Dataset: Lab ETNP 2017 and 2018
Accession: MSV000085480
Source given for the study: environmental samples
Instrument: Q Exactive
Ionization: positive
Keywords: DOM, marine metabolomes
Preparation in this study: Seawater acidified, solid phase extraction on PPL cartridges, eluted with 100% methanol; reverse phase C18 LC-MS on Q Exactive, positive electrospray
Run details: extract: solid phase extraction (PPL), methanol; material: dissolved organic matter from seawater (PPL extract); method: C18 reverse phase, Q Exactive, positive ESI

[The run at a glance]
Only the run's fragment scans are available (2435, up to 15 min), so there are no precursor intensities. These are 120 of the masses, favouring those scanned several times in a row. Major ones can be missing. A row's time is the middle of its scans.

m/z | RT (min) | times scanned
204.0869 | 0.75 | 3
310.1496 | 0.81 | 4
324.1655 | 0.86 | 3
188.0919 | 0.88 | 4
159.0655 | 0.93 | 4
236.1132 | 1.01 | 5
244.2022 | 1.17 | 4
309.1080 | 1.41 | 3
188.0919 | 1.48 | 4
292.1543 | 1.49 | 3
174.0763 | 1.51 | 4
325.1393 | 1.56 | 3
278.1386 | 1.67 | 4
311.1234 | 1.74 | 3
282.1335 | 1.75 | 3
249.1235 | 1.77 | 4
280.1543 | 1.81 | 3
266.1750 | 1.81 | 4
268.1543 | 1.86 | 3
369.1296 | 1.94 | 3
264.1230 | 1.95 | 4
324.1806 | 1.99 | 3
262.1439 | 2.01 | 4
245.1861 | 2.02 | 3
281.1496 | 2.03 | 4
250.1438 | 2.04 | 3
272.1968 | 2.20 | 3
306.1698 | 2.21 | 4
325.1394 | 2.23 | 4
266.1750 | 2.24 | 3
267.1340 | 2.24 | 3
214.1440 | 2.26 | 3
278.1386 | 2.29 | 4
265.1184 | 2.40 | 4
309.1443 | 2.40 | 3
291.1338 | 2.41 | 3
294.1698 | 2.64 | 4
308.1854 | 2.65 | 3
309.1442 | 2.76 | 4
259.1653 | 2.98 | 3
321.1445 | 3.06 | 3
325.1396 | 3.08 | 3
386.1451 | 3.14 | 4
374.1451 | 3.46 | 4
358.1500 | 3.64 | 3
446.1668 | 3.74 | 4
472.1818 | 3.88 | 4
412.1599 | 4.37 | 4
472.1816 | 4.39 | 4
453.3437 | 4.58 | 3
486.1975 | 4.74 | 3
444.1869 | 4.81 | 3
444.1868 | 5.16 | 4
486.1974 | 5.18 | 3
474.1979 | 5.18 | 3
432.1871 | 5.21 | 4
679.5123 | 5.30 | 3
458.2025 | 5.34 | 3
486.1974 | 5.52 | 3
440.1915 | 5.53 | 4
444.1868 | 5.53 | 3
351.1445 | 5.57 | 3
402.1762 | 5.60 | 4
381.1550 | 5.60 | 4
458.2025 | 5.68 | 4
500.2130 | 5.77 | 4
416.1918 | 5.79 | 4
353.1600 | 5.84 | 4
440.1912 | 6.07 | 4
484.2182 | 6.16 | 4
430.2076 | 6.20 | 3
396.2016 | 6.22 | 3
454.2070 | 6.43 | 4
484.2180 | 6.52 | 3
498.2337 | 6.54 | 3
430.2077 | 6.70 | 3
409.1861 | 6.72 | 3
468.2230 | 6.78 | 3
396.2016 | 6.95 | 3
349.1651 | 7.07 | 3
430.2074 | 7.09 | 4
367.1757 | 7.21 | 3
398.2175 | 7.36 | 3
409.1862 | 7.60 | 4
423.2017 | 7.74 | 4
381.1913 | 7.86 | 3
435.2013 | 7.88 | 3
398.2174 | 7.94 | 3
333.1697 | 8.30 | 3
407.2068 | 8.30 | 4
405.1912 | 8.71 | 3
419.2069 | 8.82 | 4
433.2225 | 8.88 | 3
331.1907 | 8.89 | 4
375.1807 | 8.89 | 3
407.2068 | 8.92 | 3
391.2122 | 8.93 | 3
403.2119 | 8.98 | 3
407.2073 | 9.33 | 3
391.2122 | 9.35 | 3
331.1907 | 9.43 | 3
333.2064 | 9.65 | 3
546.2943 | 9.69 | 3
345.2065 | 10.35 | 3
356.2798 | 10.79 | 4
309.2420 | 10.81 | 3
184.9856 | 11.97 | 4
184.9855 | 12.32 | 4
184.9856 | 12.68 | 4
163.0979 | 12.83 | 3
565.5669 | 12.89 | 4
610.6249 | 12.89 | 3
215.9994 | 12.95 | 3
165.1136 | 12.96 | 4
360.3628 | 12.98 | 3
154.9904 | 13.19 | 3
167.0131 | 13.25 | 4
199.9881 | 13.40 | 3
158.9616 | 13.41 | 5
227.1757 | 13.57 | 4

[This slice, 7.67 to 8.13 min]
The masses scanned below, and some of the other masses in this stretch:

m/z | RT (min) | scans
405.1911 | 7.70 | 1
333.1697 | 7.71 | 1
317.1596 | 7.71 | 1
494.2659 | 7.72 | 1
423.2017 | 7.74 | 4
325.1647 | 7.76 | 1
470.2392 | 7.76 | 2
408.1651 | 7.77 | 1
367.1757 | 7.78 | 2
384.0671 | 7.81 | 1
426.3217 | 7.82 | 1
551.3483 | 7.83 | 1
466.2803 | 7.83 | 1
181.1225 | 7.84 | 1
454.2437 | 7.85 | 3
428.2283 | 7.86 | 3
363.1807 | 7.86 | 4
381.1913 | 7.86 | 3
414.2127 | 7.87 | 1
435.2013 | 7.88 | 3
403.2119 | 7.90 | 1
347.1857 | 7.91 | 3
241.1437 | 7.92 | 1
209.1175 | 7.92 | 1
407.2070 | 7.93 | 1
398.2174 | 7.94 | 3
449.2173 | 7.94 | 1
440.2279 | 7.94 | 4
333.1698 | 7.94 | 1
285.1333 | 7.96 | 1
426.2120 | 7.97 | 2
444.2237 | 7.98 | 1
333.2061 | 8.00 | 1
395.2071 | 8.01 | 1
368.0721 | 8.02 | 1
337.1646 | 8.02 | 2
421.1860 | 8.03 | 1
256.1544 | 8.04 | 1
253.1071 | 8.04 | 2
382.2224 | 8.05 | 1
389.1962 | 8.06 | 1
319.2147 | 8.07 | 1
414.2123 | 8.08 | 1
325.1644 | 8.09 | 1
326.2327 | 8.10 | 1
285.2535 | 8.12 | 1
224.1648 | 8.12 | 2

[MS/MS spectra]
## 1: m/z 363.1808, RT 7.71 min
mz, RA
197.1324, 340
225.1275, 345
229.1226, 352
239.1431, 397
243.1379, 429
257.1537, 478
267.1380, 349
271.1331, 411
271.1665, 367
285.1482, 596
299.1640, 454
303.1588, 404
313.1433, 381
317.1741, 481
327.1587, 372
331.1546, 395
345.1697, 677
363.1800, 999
The ion is C20H27O6+. Estimated probability 1.00.
Fragment ions:
  197.1324 C15H17+ (C5H10O6 lost)
  225.1275 C16H17O+ (C4H10O5 lost)
  229.1226 C15H17O2+ (C5H10O4 lost)
  239.1431 C17H19O+ (C3H8O5 lost)
  243.1379 C16H19O2+ (C4H8O4 lost)
  257.1537 C17H21O2+ (C3H6O4 lost)
  267.1380 C18H19O2+
  271.1331 C17H19O3+ (C3H8O3 lost)
  285.1482 C18H21O3+ (C2H6O3 lost)
  299.1640 C19H23O3+ (CH2O2 + H2O lost)
  303.1588 C18H23O4+ (C2H4O2 lost)
  313.1433 C19H21O4+
  317.1741 C19H25O4+ (CH2O2 lost)
  327.1587 C20H23O4+ (2 H2O lost)
  331.1546 C19H23O5+ (CH4O lost)
  345.1697 C20H25O5+ (H2O lost)
  363.1800 C20H27O6+ precursor

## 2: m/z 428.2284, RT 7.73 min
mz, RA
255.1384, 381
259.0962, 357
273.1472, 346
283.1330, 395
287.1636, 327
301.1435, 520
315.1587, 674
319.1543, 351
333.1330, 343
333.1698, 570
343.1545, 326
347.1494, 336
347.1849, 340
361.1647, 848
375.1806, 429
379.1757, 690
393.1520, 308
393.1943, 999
C21H34NO8+; most likely C21H30O8 as [M+NH4]+. No structure assigned. Estimated probability 0.97.
Fragment ions:
  283.1330 C18H19O3+
  287.1636 C18H23O3+
  301.1435 C18H21O4+
  315.1587 C19H23O4+
  319.1543 C18H23O5+
  333.1330 C18H21O6+
  333.1698 C19H25O5+
  343.1545 C20H23O5+
  347.1494 C19H23O6+
  347.1849 C20H27O5+
  361.1647 C20H25O6+
  375.1806 C21H27O6+ (2 H2O + NH3 lost)
  379.1757 C20H27O7+

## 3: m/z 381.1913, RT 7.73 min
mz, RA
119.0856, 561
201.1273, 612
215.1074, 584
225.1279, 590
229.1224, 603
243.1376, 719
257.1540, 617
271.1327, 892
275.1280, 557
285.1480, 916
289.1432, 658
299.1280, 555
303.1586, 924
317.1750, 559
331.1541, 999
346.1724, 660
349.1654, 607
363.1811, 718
C20H29O7+; most likely C20H28O7 as [M+H]+. No structure assigned. Estimated probability 0.96.
Fragment ions:
  119.0856 C9H11+
  201.1273 C14H17O+ (C6H12O6 lost)
  215.1074 C14H15O2+ (C6H14O5 lost)
  229.1224 C15H17O2+ (C5H12O5 lost)
  243.1376 C16H19O2+ (C4H10O5 lost)
  257.1540 C17H21O2+ (C3H8O5 lost)
  271.1327 C17H19O3+
  275.1280 C16H19O4+ (C4H10O3 lost)
  285.1480 C18H21O3+
  289.1432 C17H21O4+ (C3H8O3 lost)
  299.1280 C18H19O4+
  303.1586 C18H23O4+ (C2H6O3 lost)
  317.1750 C19H25O4+ (CH2O2 + H2O lost)
  331.1541 C19H23O5+
  349.1654 C19H25O6+ (CH4O lost)
  363.1811 C20H27O6+ (H2O lost)

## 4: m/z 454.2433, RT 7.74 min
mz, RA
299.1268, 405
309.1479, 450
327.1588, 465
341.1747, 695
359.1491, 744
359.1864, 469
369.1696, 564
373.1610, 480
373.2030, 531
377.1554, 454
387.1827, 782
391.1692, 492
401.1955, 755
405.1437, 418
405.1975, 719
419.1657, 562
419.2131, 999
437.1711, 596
C23H36NO8+; most likely C23H32O8 as [M+NH4]+. No structure assigned. Estimated probability 0.95.
Fragment ions:
  309.1479 C20H21O3+
  327.1588 C20H23O4+
  341.1747 C21H25O4+
  359.1491 C20H23O6+
  359.1864 C21H27O5+
  369.1696 C22H25O5+
  401.1955 C23H29O6+ (2 H2O + NH3 lost)

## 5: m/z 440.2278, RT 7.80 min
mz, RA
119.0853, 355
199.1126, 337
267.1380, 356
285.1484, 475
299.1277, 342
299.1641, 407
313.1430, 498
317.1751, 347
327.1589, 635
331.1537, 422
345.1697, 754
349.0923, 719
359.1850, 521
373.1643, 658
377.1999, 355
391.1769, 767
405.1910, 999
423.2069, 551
C22H34NO8+; most likely C22H30O8 as [M+NH4]+. No structure assigned. Estimated probability 0.95.
Fragment ions:
  119.0853 C9H11+
  199.1126 C14H15O+
  299.1641 C19H23O3+
  313.1430 C19H21O4+
  317.1751 C19H25O4+ (C3H9NO4 lost)
  327.1589 C20H23O4+
  331.1537 C19H23O5+
  345.1697 C20H25O5+
  359.1850 C21H27O5+
  373.1643 C21H25O6+
  391.1769 C21H27O7+
  405.1910 C22H29O7+ (H2O + NH3 lost)

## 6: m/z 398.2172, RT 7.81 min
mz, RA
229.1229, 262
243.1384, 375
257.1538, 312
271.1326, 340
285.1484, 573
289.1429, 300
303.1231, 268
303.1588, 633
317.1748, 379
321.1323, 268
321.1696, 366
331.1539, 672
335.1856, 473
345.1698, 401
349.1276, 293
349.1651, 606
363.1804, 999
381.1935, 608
Comes out with scan 3, and together they fit one molecule, C20H28O7, as [M+H]+ there and [M+NH4]+ here. So this ion is probably C20H32NO7+.
Fragment ions:
  257.1538 C17H21O2+
  271.1326 C17H19O3+
  285.1484 C18H21O3+
  289.1429 C17H21O4+
  303.1231 C17H19O5+
  303.1588 C18H23O4+
  317.1748 C19H25O4+
  321.1323 C17H21O6+
  321.1696 C18H25O5+ (C2H7NO2 lost)
  331.1539 C19H23O5+
  335.1856 C19H27O5+ (CH5NO2 lost)
  345.1698 C20H25O5+ (2 H2O + NH3 lost)
  349.1651 C19H25O6+
  363.1804 C20H27O6+ (H2O + NH3 lost)

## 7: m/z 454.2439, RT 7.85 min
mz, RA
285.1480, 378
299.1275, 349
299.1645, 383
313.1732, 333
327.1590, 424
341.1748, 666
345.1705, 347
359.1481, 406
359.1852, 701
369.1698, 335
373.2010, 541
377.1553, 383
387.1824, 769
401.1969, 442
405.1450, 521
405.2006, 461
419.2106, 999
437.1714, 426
The ion is C23H36NO8+. Estimated probability 0.99.
Fragment ions:
  327.1590 C20H23O4+
  341.1748 C21H25O4+
  345.1705 C20H25O5+
  359.1481 C20H23O6+
  359.1852 C21H27O5+
  369.1698 C22H25O5+
  373.2010 C22H29O5+
  401.1969 C23H29O6+ (2 H2O + NH3 lost)

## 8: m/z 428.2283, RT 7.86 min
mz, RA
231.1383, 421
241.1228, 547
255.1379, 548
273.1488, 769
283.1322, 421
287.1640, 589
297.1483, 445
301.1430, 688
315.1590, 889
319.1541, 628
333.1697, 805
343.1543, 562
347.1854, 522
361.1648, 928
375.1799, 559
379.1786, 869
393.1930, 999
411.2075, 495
C21H34NO8+; most likely C21H30O8 as [M+NH4]+. No structure assigned. Estimated probability 0.92.
Fragment ions:
  231.1383 C15H19O2+ (C6H15NO6 lost)
  283.1322 C18H19O3+
  287.1640 C18H23O3+
  297.1483 C19H21O3+
  301.1430 C18H21O4+
  315.1590 C19H23O4+
  319.1541 C18H23O5+
  333.1697 C19H25O5+
  343.1543 C20H23O5+
  347.1854 C20H27O5+
  361.1648 C20H25O6+
  375.1799 C21H27O6+ (2 H2O + NH3 lost)

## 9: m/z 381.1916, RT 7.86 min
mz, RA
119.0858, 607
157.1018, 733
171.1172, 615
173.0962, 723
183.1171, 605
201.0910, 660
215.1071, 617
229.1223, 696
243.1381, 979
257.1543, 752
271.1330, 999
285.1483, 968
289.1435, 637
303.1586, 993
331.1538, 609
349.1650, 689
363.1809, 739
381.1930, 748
C20H29O7+; most likely C20H28O7 as [M+H]+. No structure assigned. Estimated probability 0.96.
Fragment ions:
  119.0858 C9H11+
  157.1018 C12H13+
  171.1172 C13H15+
  173.0962 C12H13O+
  183.1171 C14H15+ (C6H14O7 lost)
  201.0910 C13H13O2+ (C7H16O5 lost)
  215.1071 C14H15O2+ (C6H14O5 lost)
  229.1223 C15H17O2+ (C5H12O5 lost)
  243.1381 C16H19O2+ (C4H10O5 lost)
  257.1543 C17H21O2+ (C3H8O5 lost)
  271.1330 C17H19O3+
  285.1483 C18H21O3+
  289.1435 C17H21O4+ (C3H8O3 lost)
  303.1586 C18H23O4+ (C2H6O3 lost)
  331.1538 C19H23O5+
  349.1650 C19H25O6+ (CH4O lost)
  363.1809 C20H27O6+ (H2O lost)
  381.1930 C20H29O7+ precursor

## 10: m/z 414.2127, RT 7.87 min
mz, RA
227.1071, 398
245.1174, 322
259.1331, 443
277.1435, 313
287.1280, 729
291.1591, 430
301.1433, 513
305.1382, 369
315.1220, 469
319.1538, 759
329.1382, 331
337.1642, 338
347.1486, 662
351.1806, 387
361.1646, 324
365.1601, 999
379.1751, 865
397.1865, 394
C20H32NO8+; most likely C20H28O8 as [M+NH4]+. No structure assigned. Estimated probability 0.99.
Fragment ions:
  227.1071 C15H15O2+
  277.1435 C16H21O4+ (C4H11NO4 lost)
  287.1280 C17H19O4+
  291.1591 C17H23O4+ (C3H9NO4 lost)
  301.1433 C18H21O4+
  305.1382 C17H21O5+
  315.1220 C18H19O5+
  319.1538 C18H23O5+
  329.1382 C19H21O5+
  337.1642 C18H25O6+ (C2H7NO2 lost)
  347.1486 C19H23O6+
  351.1806 C19H27O6+ (CH5NO2 lost)
  361.1646 C20H25O6+ (2 H2O + NH3 lost)
  365.1601 C19H25O7+
  379.1751 C20H27O7+ (H2O + NH3 lost)
  397.1865 C20H29O8+ (NH3 lost)

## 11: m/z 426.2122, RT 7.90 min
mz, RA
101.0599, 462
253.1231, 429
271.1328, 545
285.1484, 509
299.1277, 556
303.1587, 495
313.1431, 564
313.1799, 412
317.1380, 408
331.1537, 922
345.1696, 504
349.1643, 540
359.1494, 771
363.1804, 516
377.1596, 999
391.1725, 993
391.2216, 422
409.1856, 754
C21H32NO8+; most likely C21H28O8 as [M+NH4]+. No structure assigned. Estimated probability 0.92.
Fragment ions:
  101.0599 C5H9O2+
  285.1484 C18H21O3+
  299.1277 C18H19O4+
  303.1587 C18H23O4+ (C3H9NO4 lost)
  313.1431 C19H21O4+
  313.1799 C20H25O3+
  317.1380 C18H21O5+
  331.1537 C19H23O5+
  345.1696 C20H25O5+
  349.1643 C19H25O6+ (C2H7NO2 lost)
  359.1494 C20H23O6+
  363.1804 C20H27O6+ (CH5NO2 lost)
  377.1596 C20H25O7+
  409.1856 C21H29O8+ (NH3 lost)

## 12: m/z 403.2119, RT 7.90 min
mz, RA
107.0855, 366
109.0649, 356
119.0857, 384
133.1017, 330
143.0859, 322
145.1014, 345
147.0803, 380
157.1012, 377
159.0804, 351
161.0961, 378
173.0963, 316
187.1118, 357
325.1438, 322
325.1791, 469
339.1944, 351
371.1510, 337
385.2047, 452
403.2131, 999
C23H31O6+; most likely C23H30O6 as [M+H]+. No structure assigned. Estimated probability 0.83.
Candidates for C23H30O6 [M+H]+, with the chance of each:
  CC(C)OC1C2(C(C)C)OC2C2OC23C2(C)CCC4=C(COC4=O)C2CC2OC213: 0.06
  CC12CCC3C(CCC4(O)CC(=O)CCC34C=O)C1(O)CCC2C1=CC(=O)OC1: 0.05
  none of these: 0.89
Fragment ions:
  107.0855 C8H11+
  109.0649 C7H9O+
  119.0857 C9H11+
  133.1017 C10H13+
  143.0859 C11H11+
  145.1014 C11H13+
  147.0803 C10H11O+
  157.1012 C12H13+
  159.0804 C11H11O+
  161.0961 C11H13O+
  173.0963 C12H13O+
  187.1118 C13H15O+
  325.1438 C20H21O4+
  325.1791 C21H25O3+ (C2H6O3 lost)
  339.1944 C22H27O3+ (CH2O2 + H2O lost)
  403.2131 C23H31O6+ precursor

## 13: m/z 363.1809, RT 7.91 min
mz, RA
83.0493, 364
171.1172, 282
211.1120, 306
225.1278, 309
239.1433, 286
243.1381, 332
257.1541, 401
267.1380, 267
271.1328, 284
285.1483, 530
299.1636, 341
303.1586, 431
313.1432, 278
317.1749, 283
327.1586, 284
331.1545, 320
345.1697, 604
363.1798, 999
The ion is C20H27O6+. Estimated probability 1.00.
Fragment ions:
  83.0493 C5H7O+
  171.1172 C13H15+ (C7H12O6 lost)
  211.1120 C15H15O+ (C5H12O5 lost)
  225.1278 C16H17O+ (C4H10O5 lost)
  239.1433 C17H19O+ (C3H8O5 lost)
  243.1381 C16H19O2+ (C4H8O4 lost)
  257.1541 C17H21O2+ (C3H6O4 lost)
  267.1380 C18H19O2+
  271.1328 C17H19O3+ (C3H8O3 lost)
  285.1483 C18H21O3+ (C2H6O3 lost)
  299.1636 C19H23O3+ (CH2O2 + H2O lost)
  303.1586 C18H23O4+ (C2H4O2 lost)
  313.1432 C19H21O4+
  317.1749 C19H25O4+ (CH2O2 lost)
  327.1586 C20H23O4+ (2 H2O lost)
  331.1545 C19H23O5+ (CH4O lost)
  345.1697 C20H25O5+ (H2O lost)
  363.1798 C20H27O6+ precursor

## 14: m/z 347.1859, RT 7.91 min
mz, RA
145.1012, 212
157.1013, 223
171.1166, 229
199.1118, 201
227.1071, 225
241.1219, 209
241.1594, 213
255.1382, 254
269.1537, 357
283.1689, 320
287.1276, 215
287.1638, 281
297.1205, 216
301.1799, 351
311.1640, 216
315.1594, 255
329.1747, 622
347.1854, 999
The ion is C20H27O5+. Estimated probability 1.00.
Fragment ions:
  145.1012 C11H13+
  157.1013 C12H13+ (C8H14O5 lost)
  171.1166 C13H15+ (C7H12O5 lost)
  199.1118 C14H15O+ (C6H12O4 lost)
  227.1071 C15H15O2+ (C5H12O3 lost)
  241.1219 C16H17O2+ (C4H10O3 lost)
  241.1594 C17H21O+ (C3H6O4 lost)
  255.1382 C17H19O2+ (C3H8O3 lost)
  269.1537 C18H21O2+ (C2H6O3 lost)
  283.1689 C19H23O2+ (CH2O2 + H2O lost)
  287.1276 C17H19O4+ (C3H8O lost)
  287.1638 C18H23O3+ (C2H4O2 lost)
  301.1799 C19H25O3+ (CH2O2 lost)
  311.1640 C20H23O3+ (2 H2O lost)
  315.1594 C19H23O4+ (CH4O lost)
  329.1747 C20H25O4+ (H2O lost)
  347.1854 C20H27O5+ precursor

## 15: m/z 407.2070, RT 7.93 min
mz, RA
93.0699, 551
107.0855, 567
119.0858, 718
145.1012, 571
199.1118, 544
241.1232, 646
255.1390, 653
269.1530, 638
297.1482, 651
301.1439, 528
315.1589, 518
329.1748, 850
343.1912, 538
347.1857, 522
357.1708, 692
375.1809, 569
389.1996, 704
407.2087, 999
C22H31O7+; most likely C22H30O7 as [M+H]+. No structure assigned. Estimated probability 0.85.
Fragment ions:
  93.0699 C7H9+
  107.0855 C8H11+
  119.0858 C9H11+
  145.1012 C11H13+
  199.1118 C14H15O+
  241.1232 C16H17O2+ (C6H14O5 lost)
  255.1390 C17H19O2+ (C5H12O5 lost)
  269.1530 C18H21O2+ (C4H10O5 lost)
  297.1482 C19H21O3+
  301.1439 C18H21O4+ (C4H10O3 lost)
  315.1589 C19H23O4+ (C3H8O3 lost)
  329.1748 C20H25O4+ (C2H6O3 lost)
  343.1912 C21H27O4+ (CH2O2 + H2O lost)
  347.1857 C20H27O5+ (C2H4O2 lost)
  357.1708 C21H25O5+
  375.1809 C21H27O6+ (CH4O lost)
  407.2087 C22H31O7+ precursor

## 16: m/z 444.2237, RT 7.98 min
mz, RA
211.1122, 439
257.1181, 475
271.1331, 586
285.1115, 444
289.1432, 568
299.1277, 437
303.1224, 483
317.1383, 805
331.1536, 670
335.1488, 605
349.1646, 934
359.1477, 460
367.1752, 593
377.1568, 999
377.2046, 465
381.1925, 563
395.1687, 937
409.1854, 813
The ion is C21H34NO9+. A better scan would help confirm this. Estimated probability 0.93.
Fragment ions:
  211.1122 C15H15O+
  299.1277 C18H19O4+
  317.1383 C18H21O5+
  331.1536 C19H23O5+
  335.1488 C18H23O6+
  349.1646 C19H25O6+
  359.1477 C20H23O6+
  367.1752 C19H27O7+ (C2H7NO2 lost)
  381.1925 C20H29O7+ (CH5NO2 lost)
  395.1687 C20H27O8+
  409.1854 C21H29O8+ (H2O + NH3 lost)

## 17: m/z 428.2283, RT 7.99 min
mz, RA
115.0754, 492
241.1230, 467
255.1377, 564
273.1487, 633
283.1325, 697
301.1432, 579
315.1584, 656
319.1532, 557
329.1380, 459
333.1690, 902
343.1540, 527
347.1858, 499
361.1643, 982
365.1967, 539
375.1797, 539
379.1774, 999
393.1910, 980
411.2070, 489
C21H34NO8+; most likely C21H30O8 as [M+NH4]+. No structure assigned. Estimated probability 0.94.
Fragment ions:
  115.0754 C6H11O2+
  283.1325 C18H19O3+
  301.1432 C18H21O4+
  315.1584 C19H23O4+
  319.1532 C18H23O5+
  329.1380 C19H21O5+
  333.1690 C19H25O5+
  343.1540 C20H23O5+
  347.1858 C20H27O5+
  361.1643 C20H25O6+
  365.1967 C20H29O6+ (CH5NO2 lost)
  375.1797 C21H27O6+ (2 H2O + NH3 lost)
  393.1910 C21H29O7+ (H2O + NH3 lost)

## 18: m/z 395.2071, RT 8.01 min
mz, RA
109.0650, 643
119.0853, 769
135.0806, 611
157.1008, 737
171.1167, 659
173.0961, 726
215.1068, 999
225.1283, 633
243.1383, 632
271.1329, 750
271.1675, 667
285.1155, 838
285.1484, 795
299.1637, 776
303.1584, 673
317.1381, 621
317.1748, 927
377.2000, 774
C21H31O7+; most likely C21H30O7 as [M+H]+. No structure assigned. Estimated probability 0.83.
Fragment ions:
  109.0650 C7H9O+
  119.0853 C9H11+
  135.0806 C9H11O+
  157.1008 C12H13+
  171.1167 C13H15+
  173.0961 C12H13O+
  215.1068 C14H15O2+ (C7H16O5 lost)
  243.1383 C16H19O2+ (C5H12O5 lost)
  285.1484 C18H21O3+
  299.1637 C19H23O3+
  303.1584 C18H23O4+ (C3H8O3 lost)
  317.1381 C18H21O5+
  317.1748 C19H25O4+ (C2H6O3 lost)

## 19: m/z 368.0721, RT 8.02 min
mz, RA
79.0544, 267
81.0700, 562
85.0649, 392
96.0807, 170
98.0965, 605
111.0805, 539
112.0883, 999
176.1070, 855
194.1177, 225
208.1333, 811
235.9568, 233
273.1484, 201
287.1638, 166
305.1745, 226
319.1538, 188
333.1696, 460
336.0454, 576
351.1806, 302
Precursor loses CH4O to 336.0454. Small ions: 111.0805 C7H11O+, 98.0965 C6H12N+, 96.0807 C6H10N+, 85.0649 C5H9O+, 81.0700 C6H9+, 79.0544 C6H7+.

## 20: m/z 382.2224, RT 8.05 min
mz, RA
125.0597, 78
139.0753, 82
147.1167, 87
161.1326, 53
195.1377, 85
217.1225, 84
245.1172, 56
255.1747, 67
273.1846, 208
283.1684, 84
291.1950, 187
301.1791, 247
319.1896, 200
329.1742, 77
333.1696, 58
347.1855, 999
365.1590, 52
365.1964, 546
C20H32NO6+; most likely C20H28O6 as [M+NH4]+. No structure assigned. Estimated probability 1.00.
Fragment ions:
  125.0597 C7H9O2+
  139.0753 C8H11O2+
  147.1167 C11H15+
  161.1326 C12H17+
  195.1377 C12H19O2+ (C8H13NO4 lost)
  217.1225 C14H17O2+ (C6H15NO4 lost)
  255.1747 C18H23O+
  273.1846 C18H25O2+ (C2H7NO4 lost)
  283.1684 C19H23O2+
  291.1950 C18H27O3+ (C2H5NO3 lost)
  301.1791 C19H25O3+
  319.1896 C19H27O4+ (CH5NO2 lost)
  329.1742 C20H25O4+ (2 H2O + NH3 lost)
  333.1696 C19H25O5+
  347.1855 C20H27O5+ (H2O + NH3 lost)
  365.1964 C20H29O6+ (NH3 lost)

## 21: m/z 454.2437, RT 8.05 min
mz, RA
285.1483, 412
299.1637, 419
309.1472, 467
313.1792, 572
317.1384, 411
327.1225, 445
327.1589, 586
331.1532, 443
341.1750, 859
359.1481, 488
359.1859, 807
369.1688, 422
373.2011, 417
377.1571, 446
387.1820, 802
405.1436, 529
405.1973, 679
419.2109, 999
C23H36NO8+; most likely C23H32O8 as [M+NH4]+. No structure assigned. Estimated probability 0.94.
Fragment ions:
  309.1472 C20H21O3+
  313.1792 C20H25O3+
  327.1589 C20H23O4+
  341.1750 C21H25O4+
  359.1481 C20H23O6+
  359.1859 C21H27O5+
  369.1688 C22H25O5+
  373.2011 C22H29O5+
  387.1820 C22H27O6+

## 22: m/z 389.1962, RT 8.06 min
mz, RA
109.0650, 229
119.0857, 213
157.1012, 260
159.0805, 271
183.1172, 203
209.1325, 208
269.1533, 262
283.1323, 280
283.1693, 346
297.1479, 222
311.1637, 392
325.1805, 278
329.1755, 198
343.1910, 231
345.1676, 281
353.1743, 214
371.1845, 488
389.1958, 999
The ion is C22H29O6+. Estimated probability 1.00.
Fragment ions:
  109.0650 C7H9O+
  119.0857 C9H11+
  157.1012 C12H13+
  159.0805 C11H11O+
  183.1172 C14H15+
  209.1325 C16H17+ (C6H12O6 lost)
  269.1533 C18H21O2+ (C4H8O4 lost)
  283.1323 C18H19O3+ (C4H10O3 lost)
  283.1693 C19H23O2+ (C3H6O4 lost)
  297.1479 C19H21O3+ (C3H8O3 lost)
  311.1637 C20H23O3+ (C2H6O3 lost)
  325.1805 C21H25O3+ (CH2O2 + H2O lost)
  329.1755 C20H25O4+ (C2H4O2 lost)
  343.1910 C21H27O4+ (CH2O2 lost)
  353.1743 C22H25O4+ (2 H2O lost)
  371.1845 C22H27O5+ (H2O lost)
  389.1958 C22H29O6+ precursor

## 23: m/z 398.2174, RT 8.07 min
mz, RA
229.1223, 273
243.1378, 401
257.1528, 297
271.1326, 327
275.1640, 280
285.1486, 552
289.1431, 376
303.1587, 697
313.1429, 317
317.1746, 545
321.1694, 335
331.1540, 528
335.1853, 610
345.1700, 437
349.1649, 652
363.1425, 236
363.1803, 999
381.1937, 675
This mass peaks at the same time as that of scan 3, and the two masses fit one molecule, C20H28O7, as [M+H]+ there and [M+NH4]+ here. That would make the ion C20H32NO7+.
Fragment ions:
  257.1528 C17H21O2+
  271.1326 C17H19O3+
  275.1640 C17H23O3+ (C3H9NO4 lost)
  285.1486 C18H21O3+
  289.1431 C17H21O4+
  303.1587 C18H23O4+
  313.1429 C19H21O4+
  317.1746 C19H25O4+
  321.1694 C18H25O5+ (C2H7NO2 lost)
  331.1540 C19H23O5+
  335.1853 C19H27O5+ (CH5NO2 lost)
  345.1700 C20H25O5+ (2 H2O + NH3 lost)
  349.1649 C19H25O6+
  363.1803 C20H27O6+ (H2O + NH3 lost)

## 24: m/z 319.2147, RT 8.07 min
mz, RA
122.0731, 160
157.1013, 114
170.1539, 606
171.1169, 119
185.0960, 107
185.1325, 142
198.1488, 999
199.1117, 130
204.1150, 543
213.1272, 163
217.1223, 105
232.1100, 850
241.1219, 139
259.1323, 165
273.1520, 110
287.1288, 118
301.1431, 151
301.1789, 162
Small ions: 171.1169 C13H15+, 157.1013 C12H13+.

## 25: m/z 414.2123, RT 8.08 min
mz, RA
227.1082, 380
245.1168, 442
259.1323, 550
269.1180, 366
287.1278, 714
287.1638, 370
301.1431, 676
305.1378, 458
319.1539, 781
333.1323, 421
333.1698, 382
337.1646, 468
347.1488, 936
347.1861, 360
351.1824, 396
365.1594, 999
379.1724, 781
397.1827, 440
C20H32NO8+; most likely C20H28O8 as [M+NH4]+. No structure assigned. Estimated probability 0.96.
Fragment ions:
  269.1180 C17H17O3+
  287.1278 C17H19O4+
  287.1638 C18H23O3+
  301.1431 C18H21O4+
  305.1378 C17H21O5+
  319.1539 C18H23O5+
  333.1323 C18H21O6+
  333.1698 C19H25O5+
  337.1646 C18H25O6+ (C2H7NO2 lost)
  347.1488 C19H23O6+
  365.1594 C19H25O7+

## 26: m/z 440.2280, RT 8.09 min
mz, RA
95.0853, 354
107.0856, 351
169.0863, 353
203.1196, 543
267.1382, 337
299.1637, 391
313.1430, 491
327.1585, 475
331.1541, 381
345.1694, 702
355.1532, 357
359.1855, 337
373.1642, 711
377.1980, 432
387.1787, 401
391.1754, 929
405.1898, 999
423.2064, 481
The ion is C22H34NO8+. Estimated probability 1.00.
Fragment ions:
  95.0853 C7H11+
  107.0856 C8H11+
  169.0863 C9H13O3+
  299.1637 C19H23O3+
  313.1430 C19H21O4+
  327.1585 C20H23O4+
  331.1541 C19H23O5+
  345.1694 C20H25O5+
  355.1532 C21H23O5+
  359.1855 C21H27O5+
  373.1642 C21H25O6+
  387.1787 C22H27O6+ (2 H2O + NH3 lost)
  391.1754 C21H27O7+
  405.1898 C22H29O7+ (H2O + NH3 lost)

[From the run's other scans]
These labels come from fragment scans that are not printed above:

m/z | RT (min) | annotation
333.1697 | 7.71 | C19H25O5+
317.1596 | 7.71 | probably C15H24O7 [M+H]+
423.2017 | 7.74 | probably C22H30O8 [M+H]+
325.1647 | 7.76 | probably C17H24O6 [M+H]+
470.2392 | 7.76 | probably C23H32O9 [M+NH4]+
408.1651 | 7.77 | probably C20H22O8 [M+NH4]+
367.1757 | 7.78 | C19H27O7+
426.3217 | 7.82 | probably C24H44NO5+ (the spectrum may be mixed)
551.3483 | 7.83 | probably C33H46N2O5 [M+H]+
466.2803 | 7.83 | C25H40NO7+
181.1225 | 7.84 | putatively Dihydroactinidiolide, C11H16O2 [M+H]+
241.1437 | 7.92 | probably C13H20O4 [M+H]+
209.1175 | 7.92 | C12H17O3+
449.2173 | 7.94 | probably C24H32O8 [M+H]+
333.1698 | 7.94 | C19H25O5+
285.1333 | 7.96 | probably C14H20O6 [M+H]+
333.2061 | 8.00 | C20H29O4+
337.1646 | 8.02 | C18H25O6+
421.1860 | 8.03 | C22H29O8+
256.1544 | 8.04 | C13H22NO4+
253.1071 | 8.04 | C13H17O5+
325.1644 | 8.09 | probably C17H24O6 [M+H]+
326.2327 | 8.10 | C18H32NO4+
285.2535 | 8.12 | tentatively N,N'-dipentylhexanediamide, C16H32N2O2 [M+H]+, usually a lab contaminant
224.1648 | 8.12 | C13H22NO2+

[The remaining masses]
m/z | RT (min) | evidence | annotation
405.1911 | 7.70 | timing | probably [M+H-H2O]+ of the molecule that gives 423.2017 (C22H30O8)
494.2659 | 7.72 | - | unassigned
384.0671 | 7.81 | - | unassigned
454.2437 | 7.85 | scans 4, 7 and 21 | probably C23H32O8 [M+NH4]+
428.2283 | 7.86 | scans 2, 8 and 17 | probably C21H30O8 [M+NH4]+
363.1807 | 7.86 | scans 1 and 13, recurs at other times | C20H27O6+ (perhaps background, or a peak's tail)
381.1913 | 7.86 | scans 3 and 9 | probably C20H28O7 [M+H]+
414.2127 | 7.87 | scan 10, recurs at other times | probably C20H28O8 [M+NH4]+ (perhaps background, or a peak's tail)
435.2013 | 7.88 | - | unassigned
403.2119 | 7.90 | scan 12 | probably C23H30O6 [M+H]+
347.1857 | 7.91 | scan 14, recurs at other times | C20H27O5+ (perhaps background, or a peak's tail)
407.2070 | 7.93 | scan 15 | probably C22H30O7 [M+H]+
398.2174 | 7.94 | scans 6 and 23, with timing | probably [M+NH4]+ of the molecule that gives 381.1913 (C20H28O7)
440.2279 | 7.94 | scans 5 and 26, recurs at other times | probably C22H30O8 [M+NH4]+ (perhaps background, or a peak's tail)
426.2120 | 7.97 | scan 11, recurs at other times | probably C21H28O8 [M+NH4]+ (perhaps background, or a peak's tail)
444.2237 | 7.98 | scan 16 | probably C21H34NO9+
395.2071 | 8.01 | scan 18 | probably C21H30O7 [M+H]+
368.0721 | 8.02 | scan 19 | unassigned
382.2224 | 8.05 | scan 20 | probably C20H28O6 [M+NH4]+
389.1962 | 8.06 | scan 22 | C22H29O6+
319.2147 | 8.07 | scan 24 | unassigned
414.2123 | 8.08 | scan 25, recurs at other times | probably C20H28O8 [M+NH4]+ (perhaps background, or a peak's tail)

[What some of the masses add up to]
- At 7.74 min, 2 masses probably come from one molecule, C22H30O8: 423.2017 [M+H]+ and 405.1911 [M+H-H2O]+.
- At 7.86 min, 2 masses probably come from one molecule, C20H28O7: 381.1913 [M+H]+ and 398.2174 [M+NH4]+.